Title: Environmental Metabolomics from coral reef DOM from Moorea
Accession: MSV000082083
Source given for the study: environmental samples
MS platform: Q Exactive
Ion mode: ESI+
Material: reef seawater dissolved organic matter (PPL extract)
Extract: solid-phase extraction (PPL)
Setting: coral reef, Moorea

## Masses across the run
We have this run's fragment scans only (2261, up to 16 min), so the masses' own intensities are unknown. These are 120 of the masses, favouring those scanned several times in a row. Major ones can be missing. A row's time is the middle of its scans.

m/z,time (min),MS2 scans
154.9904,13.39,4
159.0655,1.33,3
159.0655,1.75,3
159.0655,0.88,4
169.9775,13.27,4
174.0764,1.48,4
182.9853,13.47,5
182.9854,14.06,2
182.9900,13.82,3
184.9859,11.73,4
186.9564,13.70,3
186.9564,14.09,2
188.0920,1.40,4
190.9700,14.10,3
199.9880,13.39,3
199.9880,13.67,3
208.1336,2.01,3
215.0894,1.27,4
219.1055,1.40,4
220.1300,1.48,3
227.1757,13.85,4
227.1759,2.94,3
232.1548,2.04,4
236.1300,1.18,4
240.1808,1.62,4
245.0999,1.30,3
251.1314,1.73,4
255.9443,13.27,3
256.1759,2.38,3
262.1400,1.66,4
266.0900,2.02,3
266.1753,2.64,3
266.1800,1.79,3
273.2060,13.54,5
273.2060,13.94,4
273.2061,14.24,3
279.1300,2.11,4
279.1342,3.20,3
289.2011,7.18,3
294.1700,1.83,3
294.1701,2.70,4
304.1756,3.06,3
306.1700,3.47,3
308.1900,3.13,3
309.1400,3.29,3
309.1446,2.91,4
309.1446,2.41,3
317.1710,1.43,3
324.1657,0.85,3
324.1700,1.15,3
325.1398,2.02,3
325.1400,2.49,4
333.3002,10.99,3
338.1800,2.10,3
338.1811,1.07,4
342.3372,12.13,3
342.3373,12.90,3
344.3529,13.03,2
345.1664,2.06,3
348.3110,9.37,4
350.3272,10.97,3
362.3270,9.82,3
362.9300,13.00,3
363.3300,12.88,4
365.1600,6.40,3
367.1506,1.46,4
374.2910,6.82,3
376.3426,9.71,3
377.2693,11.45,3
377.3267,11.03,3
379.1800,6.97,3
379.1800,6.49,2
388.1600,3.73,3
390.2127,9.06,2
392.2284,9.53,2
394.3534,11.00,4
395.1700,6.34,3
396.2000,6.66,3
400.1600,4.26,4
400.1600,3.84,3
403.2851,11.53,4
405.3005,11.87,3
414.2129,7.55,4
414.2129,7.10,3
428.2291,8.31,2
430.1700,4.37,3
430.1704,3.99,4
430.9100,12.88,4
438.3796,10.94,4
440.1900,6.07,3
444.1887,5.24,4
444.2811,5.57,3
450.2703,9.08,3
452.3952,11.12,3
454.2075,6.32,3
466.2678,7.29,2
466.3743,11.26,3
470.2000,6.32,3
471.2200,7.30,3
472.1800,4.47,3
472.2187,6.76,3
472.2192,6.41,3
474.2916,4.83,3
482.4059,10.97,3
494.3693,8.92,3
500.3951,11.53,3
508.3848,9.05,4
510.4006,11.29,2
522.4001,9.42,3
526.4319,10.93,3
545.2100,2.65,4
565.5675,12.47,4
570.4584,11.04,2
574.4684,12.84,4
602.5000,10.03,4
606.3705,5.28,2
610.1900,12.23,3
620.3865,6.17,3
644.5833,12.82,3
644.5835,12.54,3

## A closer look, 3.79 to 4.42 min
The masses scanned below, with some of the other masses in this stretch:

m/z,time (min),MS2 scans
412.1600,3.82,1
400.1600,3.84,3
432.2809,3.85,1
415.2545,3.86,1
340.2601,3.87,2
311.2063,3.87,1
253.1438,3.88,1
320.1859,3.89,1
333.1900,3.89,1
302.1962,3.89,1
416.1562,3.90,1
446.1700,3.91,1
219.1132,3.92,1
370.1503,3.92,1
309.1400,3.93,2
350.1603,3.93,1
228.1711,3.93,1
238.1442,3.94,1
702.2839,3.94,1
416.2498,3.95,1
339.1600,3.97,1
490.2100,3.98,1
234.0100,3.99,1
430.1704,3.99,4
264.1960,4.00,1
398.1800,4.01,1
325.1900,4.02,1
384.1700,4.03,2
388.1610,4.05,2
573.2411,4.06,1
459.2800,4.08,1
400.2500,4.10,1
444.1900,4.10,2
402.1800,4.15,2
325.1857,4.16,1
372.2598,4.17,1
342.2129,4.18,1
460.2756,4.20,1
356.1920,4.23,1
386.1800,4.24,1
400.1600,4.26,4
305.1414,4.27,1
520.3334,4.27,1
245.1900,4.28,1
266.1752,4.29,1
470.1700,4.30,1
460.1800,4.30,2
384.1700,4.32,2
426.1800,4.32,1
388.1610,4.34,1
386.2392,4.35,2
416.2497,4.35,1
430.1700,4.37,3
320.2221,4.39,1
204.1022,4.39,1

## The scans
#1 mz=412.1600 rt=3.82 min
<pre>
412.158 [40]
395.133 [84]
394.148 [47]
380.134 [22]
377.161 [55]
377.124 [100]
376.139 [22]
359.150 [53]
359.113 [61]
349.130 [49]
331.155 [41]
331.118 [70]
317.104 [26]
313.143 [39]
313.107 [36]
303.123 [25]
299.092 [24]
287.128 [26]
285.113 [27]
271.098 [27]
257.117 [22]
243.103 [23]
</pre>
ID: Composition C19H26NO9+; not identified further. Confidence 0.99.
Peak formulas, by exact mass:
412.158 C19H26NO9+ precursor
395.133 C19H23O9+
380.134 C18H22NO8+
377.124 C19H21O8+
376.139 C19H22NO7+
359.113 C19H19O7+
349.130 C18H21O7+
331.118 C18H19O6+
313.107 C18H17O5+
303.123 C17H19O5+
299.092 C17H15O5+
287.128 C17H19O4+
285.113 C17H17O4+
271.098 C16H15O4+
257.117 C16H17O3+
243.103 C15H15O3+

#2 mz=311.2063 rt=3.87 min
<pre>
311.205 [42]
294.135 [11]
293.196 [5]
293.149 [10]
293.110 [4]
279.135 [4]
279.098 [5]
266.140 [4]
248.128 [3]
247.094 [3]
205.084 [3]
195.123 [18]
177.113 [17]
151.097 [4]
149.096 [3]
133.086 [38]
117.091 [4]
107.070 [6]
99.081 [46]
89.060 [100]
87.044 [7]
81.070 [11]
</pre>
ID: Ion C14H31O7+, likely [M+H]+ of C14H30O7; structure open. Confidence 0.96.
Peak formulas, by exact mass:
311.205 C14H31O7+ precursor
293.196 C14H29O6+
195.123 C8H19O5+
177.113 C8H17O4+
151.097 C6H15O4+
133.086 C6H13O3+
117.091 C6H13O2+
107.070 C4H11O3+
99.081 C6H11O+
89.060 C4H9O2+
87.044 C4H7O2+
81.070 C6H9+
Chance of each structure for C14H30O7 [M+H]+:
CCC(CO)(CO)COCCOCCOCCOCCO (0.49)
other (0.51)

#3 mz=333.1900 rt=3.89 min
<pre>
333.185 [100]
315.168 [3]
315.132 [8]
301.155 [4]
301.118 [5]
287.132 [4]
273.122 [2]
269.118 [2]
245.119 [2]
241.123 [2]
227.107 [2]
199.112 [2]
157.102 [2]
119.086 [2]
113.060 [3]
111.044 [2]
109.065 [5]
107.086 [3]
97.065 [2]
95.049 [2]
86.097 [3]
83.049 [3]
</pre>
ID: Fragments with one fitting formula: 157.102 C12H13+, 119.086 C9H11+, 113.060 C6H9O2+, 111.044 C6H7O2+, 109.065 C7H9O+, 107.086 C8H11+, 97.065 C6H9O+, 95.049 C6H7O+, 86.097 C5H12N+, 83.049 C5H7O+. Commonly read as 86.097 (leucine or isoleucine immonium), though other structures fit.

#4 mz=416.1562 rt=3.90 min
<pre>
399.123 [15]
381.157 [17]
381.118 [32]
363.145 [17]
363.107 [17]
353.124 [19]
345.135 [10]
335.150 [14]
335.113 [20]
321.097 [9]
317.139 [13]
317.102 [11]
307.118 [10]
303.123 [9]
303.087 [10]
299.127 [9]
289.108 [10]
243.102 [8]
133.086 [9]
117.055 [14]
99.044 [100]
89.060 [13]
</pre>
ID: Ion C18H26NO10+, likely [M+NH4]+ of C18H22O10; structure open. Confidence 0.96.
Peak formulas, by exact mass:
381.118 C18H21O9+
363.107 C18H19O8+
353.124 C17H21O8+
335.113 C17H19O7+
321.097 C16H17O7+
317.102 C17H17O6+
307.118 C16H19O6+
303.123 C17H19O5+
303.087 C16H15O6+
289.108 C16H17O5+
243.102 C15H15O3+
133.086 C6H13O3+
117.055 C5H9O3+
99.044 C5H7O2+
89.060 C4H9O2+

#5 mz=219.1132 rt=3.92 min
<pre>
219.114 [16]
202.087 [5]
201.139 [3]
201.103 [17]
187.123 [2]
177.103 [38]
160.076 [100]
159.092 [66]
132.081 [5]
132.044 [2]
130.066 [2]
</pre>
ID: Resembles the [M+H]+ spectrum of C5:0 Serotonin (CCCCC(=O)NCCc1c[nH]c2ccc(O)cc12, m/z 261.1598); the precursor differs by -C3H6. That gives C12H14N2O2 ([M+H]+).
Peak formulas, by exact mass:
219.114 C12H15N2O2+ precursor
202.087 C12H12NO2+
201.103 C12H13N2O+
177.103 C10H13N2O+
160.076 C10H10NO+
159.092 C10H11N2+
132.081 C9H10N+
132.044 C8H6NO+

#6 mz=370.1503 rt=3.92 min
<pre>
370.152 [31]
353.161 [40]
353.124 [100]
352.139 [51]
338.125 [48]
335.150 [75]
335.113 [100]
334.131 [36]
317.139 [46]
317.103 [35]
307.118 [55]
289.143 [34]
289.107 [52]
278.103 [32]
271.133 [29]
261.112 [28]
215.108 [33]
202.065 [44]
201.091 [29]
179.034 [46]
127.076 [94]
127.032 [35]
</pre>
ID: Composition C17H24NO8+; not identified further. Confidence 0.99.
Peak formulas, by exact mass:
370.152 C17H24NO8+ precursor
353.124 C17H21O8+
352.139 C17H22NO7+
338.125 C16H20NO7+
335.113 C17H19O7+
334.131 C17H20NO6+
317.103 C17H17O6+
307.118 C16H19O6+
289.107 C16H17O5+
278.103 C14H16NO5+
261.112 C15H17O4+
215.108 C14H15O2+
202.065 C15H8N+
201.091 C13H13O2+
179.034 C9H7O4+
127.076 C7H11O2+

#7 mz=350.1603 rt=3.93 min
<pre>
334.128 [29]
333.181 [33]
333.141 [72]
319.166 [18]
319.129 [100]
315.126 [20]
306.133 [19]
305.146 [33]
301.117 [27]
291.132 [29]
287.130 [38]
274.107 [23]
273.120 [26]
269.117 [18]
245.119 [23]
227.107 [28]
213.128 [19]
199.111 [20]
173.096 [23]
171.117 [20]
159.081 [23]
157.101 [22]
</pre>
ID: Ion C18H24NO6+, likely [M+H]+ of C18H23NO6; structure open. A better scan would help confirm this. Confidence 0.85.
Peak formulas, by exact mass:
334.128 C17H20NO6+
306.133 C16H20NO5+
287.130 C17H19O4+
274.107 C15H16NO4+
273.120 C12H19NO6+•
269.117 C17H17O3+
245.119 C15H17O3+
227.107 C15H15O2+
213.128 C15H17O+
199.111 C14H15O+
173.096 C12H13O+
171.117 C13H15+
159.081 C11H11O+
157.101 C12H13+

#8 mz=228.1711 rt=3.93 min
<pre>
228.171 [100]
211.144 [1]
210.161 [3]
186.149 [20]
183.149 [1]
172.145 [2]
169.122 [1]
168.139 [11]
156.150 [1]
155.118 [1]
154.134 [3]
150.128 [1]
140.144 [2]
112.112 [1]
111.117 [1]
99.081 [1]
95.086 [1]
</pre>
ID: Ion C11H22N3O2+, likely [M+H]+ of C11H21N3O2; structure open. Confidence 0.85.
Peak formulas, by exact mass:
228.171 C11H22N3O2+ precursor
210.161 C11H20N3O+
186.149 C10H20NO2+
183.149 C10H19N2O+
172.145 C8H18N3O+
169.122 C10H17O2+
168.139 C10H18NO+
154.134 C8H16N3+
140.144 C9H18N+
112.112 C7H14N+

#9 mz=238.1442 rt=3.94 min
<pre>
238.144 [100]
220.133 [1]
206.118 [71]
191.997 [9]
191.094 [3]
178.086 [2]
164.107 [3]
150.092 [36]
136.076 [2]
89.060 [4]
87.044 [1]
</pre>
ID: Composition C13H20NO3+; not identified further. Confidence 0.99.
Peak formulas, by exact mass:
238.144 C13H20NO3+ precursor
206.118 C12H16NO2+
150.092 C9H12NO+

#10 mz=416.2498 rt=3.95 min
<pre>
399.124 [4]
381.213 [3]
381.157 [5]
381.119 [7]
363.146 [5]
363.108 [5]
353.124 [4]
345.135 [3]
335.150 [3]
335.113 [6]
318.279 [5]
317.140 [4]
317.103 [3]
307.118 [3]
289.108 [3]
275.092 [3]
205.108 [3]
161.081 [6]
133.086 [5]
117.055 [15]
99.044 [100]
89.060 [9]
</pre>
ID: Ion C17H38NO10+, likely [M+NH4]+ of C17H34O10; structure open. Confidence 0.97.
Peak formulas, by exact mass:
161.081 C7H13O4+
133.086 C6H13O3+
117.055 C5H9O3+
99.044 C5H7O2+
89.060 C4H9O2+

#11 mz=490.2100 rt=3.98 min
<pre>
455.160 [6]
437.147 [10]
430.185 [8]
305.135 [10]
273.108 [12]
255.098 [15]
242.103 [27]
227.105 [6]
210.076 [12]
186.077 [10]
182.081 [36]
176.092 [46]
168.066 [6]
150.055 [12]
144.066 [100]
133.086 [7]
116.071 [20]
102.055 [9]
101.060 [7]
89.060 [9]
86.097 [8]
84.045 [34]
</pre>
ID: Fragments with one fitting formula: 168.066 C8H10NO3+, 144.066 C6H10NO3+, 116.071 C5H10NO2+, 102.055 C4H8NO2+, 101.060 C5H9O2+, 89.060 C4H9O2+, 86.097 C5H12N+, 84.045 C4H6NO+. Commonly read as 84.045 (glutamate or glutamine fragment), though other structures fit.

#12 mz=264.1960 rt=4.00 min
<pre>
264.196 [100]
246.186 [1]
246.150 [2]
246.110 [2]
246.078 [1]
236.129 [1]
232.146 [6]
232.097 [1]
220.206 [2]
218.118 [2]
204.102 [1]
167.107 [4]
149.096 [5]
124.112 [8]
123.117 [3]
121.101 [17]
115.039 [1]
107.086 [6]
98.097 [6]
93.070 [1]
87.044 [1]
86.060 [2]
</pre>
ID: Composition C16H26NO2+; not identified further. Confidence 1.00.
Peak formulas, by exact mass:
264.196 C16H26NO2+ precursor
246.186 C16H24NO+
232.146 C15H20O2+•
220.206 C15H26N+
167.107 C10H15O2+
149.096 C10H13O+
124.112 C8H14N+
123.117 C9H15+
121.101 C9H13+
107.086 C8H11+
98.097 C6H12N+
93.070 C7H9+
87.044 C4H7O2+
86.060 C4H8NO+

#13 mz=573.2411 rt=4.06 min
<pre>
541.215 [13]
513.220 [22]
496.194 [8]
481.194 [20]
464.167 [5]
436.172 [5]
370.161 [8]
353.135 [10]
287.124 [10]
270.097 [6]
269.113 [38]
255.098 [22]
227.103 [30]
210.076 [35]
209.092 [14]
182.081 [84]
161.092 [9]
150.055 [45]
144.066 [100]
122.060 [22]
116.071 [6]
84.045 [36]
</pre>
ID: Composition C24H37N4O12+; not identified further. Confidence 0.91. Likely class: Carboxylic acids and derivatives.
Peak formulas, by exact mass:
541.215 C23H33N4O11+
513.220 C22H33N4O10+
496.194 C22H30N3O10+
481.194 C21H29N4O9+
464.167 C21H26N3O9+
436.172 C20H26N3O8+
370.161 C16H24N3O7+
353.135 C16H21N2O7+
287.124 C12H19N2O6+
270.097 C12H16NO6+
269.113 C12H17N2O5+
255.098 C11H15N2O5+
227.103 C10H15N2O4+
210.076 C10H12NO4+
209.092 C10H13N2O3+
182.081 C9H12NO3+
161.092 C6H13N2O3+
150.055 C8H8NO2+
144.066 C6H10NO3+
122.060 C7H8NO+
116.071 C5H10NO2+
84.045 C4H6NO+

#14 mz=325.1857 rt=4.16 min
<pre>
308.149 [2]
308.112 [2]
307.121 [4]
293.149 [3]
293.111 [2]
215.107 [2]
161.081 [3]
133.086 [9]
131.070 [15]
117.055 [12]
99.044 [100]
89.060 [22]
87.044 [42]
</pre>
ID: Ion C14H29O8+, likely [M+H]+ of C14H28O8; structure open. Confidence 0.98.
Peak formulas, by exact mass:
133.086 C6H13O3+
131.070 C6H11O3+
117.055 C5H9O3+
99.044 C5H7O2+
89.060 C4H9O2+
87.044 C4H7O2+
Chance of each structure for C14H28O8 [M+H]+:
COC(=O)CCOCCOCCOCCOCCOCCO (0.14)
other (0.86)

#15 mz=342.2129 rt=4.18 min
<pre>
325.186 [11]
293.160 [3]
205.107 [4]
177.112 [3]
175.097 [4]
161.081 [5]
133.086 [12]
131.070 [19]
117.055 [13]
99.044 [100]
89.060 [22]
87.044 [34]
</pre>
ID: Elutes with scan 14, and the two masses fit one molecule, C14H28O8, as [M+H]+ there and [M+NH4]+ here. The ion is then C14H32NO8+.
Peak formulas, by exact mass:
325.186 C14H29O8+
161.081 C7H13O4+
133.086 C6H13O3+
131.070 C6H11O3+
117.055 C5H9O3+
99.044 C5H7O2+
89.060 C4H9O2+
87.044 C4H7O2+
Chance of each structure for C14H28O8 [M+NH4]+:
COC(=O)CCOCCOCCOCCOCCOCCO (0.23)
other (0.77)

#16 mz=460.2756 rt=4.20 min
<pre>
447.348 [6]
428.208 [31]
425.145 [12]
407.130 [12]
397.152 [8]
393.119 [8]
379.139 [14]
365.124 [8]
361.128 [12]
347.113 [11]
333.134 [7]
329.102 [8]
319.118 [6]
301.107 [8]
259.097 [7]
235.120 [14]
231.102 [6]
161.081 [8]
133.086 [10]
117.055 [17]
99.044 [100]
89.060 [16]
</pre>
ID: Ion C19H42NO11+, likely [M+NH4]+ of C19H38O11; structure open. Confidence 0.94.
Peak formulas, by exact mass:
235.120 C13H17NO3+•
231.102 C14H15O3+
161.081 C7H13O4+
133.086 C6H13O3+
117.055 C5H9O3+
99.044 C5H7O2+
89.060 C4H9O2+
Chance of each structure for C19H38O11 [M+NH4]+:
O=C(O)CCOCCOCCOCCOCCOCCOCCOCCOCCO (0.10)
other (0.90)

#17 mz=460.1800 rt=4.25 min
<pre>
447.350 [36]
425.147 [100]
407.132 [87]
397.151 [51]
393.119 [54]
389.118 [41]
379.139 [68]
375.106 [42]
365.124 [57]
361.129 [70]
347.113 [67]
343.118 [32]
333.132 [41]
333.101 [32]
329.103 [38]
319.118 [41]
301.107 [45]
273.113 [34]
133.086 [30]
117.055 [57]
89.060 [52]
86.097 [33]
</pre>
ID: Composition C20H30NO11+; not identified further. Confidence 0.99.
Peak formulas, by exact mass:
425.147 C20H25O10+
397.151 C19H25O9+
393.119 C19H21O9+
379.139 C19H23O8+
365.124 C18H21O8+
361.129 C19H21O7+
347.113 C18H19O7+
343.118 C19H19O6+
329.103 C18H17O6+
319.118 C17H19O6+
301.107 C17H17O5+
133.086 C6H13O3+
117.055 C5H9O3+
89.060 C4H9O2+

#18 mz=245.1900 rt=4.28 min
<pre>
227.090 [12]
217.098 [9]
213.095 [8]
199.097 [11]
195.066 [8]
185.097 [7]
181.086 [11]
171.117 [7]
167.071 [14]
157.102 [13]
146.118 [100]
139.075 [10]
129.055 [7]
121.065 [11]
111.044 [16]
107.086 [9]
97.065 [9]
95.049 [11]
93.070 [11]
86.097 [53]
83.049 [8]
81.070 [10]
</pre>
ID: Fragments with one fitting formula: 171.117 C13H15+, 157.102 C12H13+, 107.086 C8H11+, 97.065 C6H9O+, 95.049 C6H7O+, 93.070 C7H9+, 83.049 C5H7O+, 81.070 C6H9+.

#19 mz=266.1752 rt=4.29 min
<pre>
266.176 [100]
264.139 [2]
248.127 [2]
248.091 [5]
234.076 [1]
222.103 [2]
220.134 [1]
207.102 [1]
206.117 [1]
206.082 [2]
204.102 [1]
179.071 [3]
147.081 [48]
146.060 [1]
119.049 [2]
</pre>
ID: Composition C15H24NO3+; not identified further. Confidence 0.97.
Peak formulas, by exact mass:
266.176 C15H24NO3+ precursor
179.071 C10H11O3+
147.081 C10H11O+

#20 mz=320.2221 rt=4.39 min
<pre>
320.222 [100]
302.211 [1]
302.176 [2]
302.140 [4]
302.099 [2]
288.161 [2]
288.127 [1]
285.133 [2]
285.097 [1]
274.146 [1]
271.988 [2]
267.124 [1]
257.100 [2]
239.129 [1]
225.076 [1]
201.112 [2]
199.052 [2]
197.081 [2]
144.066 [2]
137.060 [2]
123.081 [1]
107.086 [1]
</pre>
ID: Tentative composition C19H30NO3+.

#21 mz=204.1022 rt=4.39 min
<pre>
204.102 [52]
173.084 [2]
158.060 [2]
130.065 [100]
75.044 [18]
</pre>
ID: Composition C12H14NO2+; not identified further. Confidence 0.99.
Peak formulas, by exact mass:
204.102 C12H14NO2+ precursor
130.065 C9H8N+
75.044 C3H7O2+

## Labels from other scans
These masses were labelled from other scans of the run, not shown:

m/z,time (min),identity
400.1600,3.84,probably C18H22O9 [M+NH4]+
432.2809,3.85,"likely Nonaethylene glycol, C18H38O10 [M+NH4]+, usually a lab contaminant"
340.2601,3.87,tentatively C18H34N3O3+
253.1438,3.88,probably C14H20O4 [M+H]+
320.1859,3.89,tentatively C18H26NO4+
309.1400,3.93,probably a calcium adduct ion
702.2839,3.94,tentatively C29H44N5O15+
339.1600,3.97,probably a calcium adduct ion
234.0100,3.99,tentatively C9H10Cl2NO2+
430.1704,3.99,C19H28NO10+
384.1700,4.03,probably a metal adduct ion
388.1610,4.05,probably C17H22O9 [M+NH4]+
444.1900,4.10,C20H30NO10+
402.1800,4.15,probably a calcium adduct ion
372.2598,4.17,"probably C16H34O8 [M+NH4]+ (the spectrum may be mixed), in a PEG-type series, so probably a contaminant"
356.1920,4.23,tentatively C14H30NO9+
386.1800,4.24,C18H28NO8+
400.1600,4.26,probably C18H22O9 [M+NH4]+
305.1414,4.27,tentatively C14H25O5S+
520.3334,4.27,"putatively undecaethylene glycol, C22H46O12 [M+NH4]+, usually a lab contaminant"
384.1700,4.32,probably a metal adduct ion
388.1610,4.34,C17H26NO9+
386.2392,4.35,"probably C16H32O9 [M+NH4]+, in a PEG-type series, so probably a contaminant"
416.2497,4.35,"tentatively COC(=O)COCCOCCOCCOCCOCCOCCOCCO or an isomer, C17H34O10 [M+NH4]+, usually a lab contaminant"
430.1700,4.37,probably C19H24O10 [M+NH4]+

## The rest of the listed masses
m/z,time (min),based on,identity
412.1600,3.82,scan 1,C19H26NO9+
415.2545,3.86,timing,"probably [M+H]+ of the molecule that gives 432.2809 (likely Nonaethylene glycol), usually a lab contaminant"
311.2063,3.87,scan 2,"probably C14H30O7 [M+H]+, in a PEG-type series, so probably a contaminant"
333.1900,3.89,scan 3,not assigned
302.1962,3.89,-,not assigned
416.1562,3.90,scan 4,probably C18H22O10 [M+NH4]+
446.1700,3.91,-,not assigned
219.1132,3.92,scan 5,probably C12H14N2O2 [M+H]+
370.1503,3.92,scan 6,C17H24NO8+
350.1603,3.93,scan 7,probably C18H23NO6 [M+H]+
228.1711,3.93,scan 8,probably C11H21N3O2 [M+H]+
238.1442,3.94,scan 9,C13H20NO3+
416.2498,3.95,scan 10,"probably C17H34O10 [M+NH4]+, in a PEG-type series, so probably a contaminant"
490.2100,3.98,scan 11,not assigned
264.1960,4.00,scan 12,C16H26NO2+
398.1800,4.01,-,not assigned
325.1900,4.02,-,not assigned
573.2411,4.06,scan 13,C24H37N4O12+
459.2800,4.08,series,"probably a PEG-type polymer or detergent, one of a series with steps of C2H4O"
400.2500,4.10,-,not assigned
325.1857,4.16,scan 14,probably C14H28O8 [M+H]+
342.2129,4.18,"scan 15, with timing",probably [M+NH4]+ of the molecule that gives 325.1857 (C14H28O8)
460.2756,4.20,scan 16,"probably C19H38O11 [M+NH4]+, in a PEG-type series, so probably a contaminant"
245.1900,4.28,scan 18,not assigned
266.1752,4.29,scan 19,C15H24NO3+
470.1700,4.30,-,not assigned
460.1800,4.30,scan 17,C20H30NO11+
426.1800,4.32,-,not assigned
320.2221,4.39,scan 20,tentatively C19H30NO3+
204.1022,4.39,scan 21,C12H14NO2+

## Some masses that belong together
- At 3.85 min, 2 masses probably come from one molecule, likely Nonaethylene glycol (C18H38O10), usually a lab contaminant: 432.2809 [M+NH4]+ and 415.2545 [M+H]+.
- At 4.16 min, 2 masses probably come from one molecule, C14H28O8: 325.1857 [M+H]+ and 342.2129 [M+NH4]+.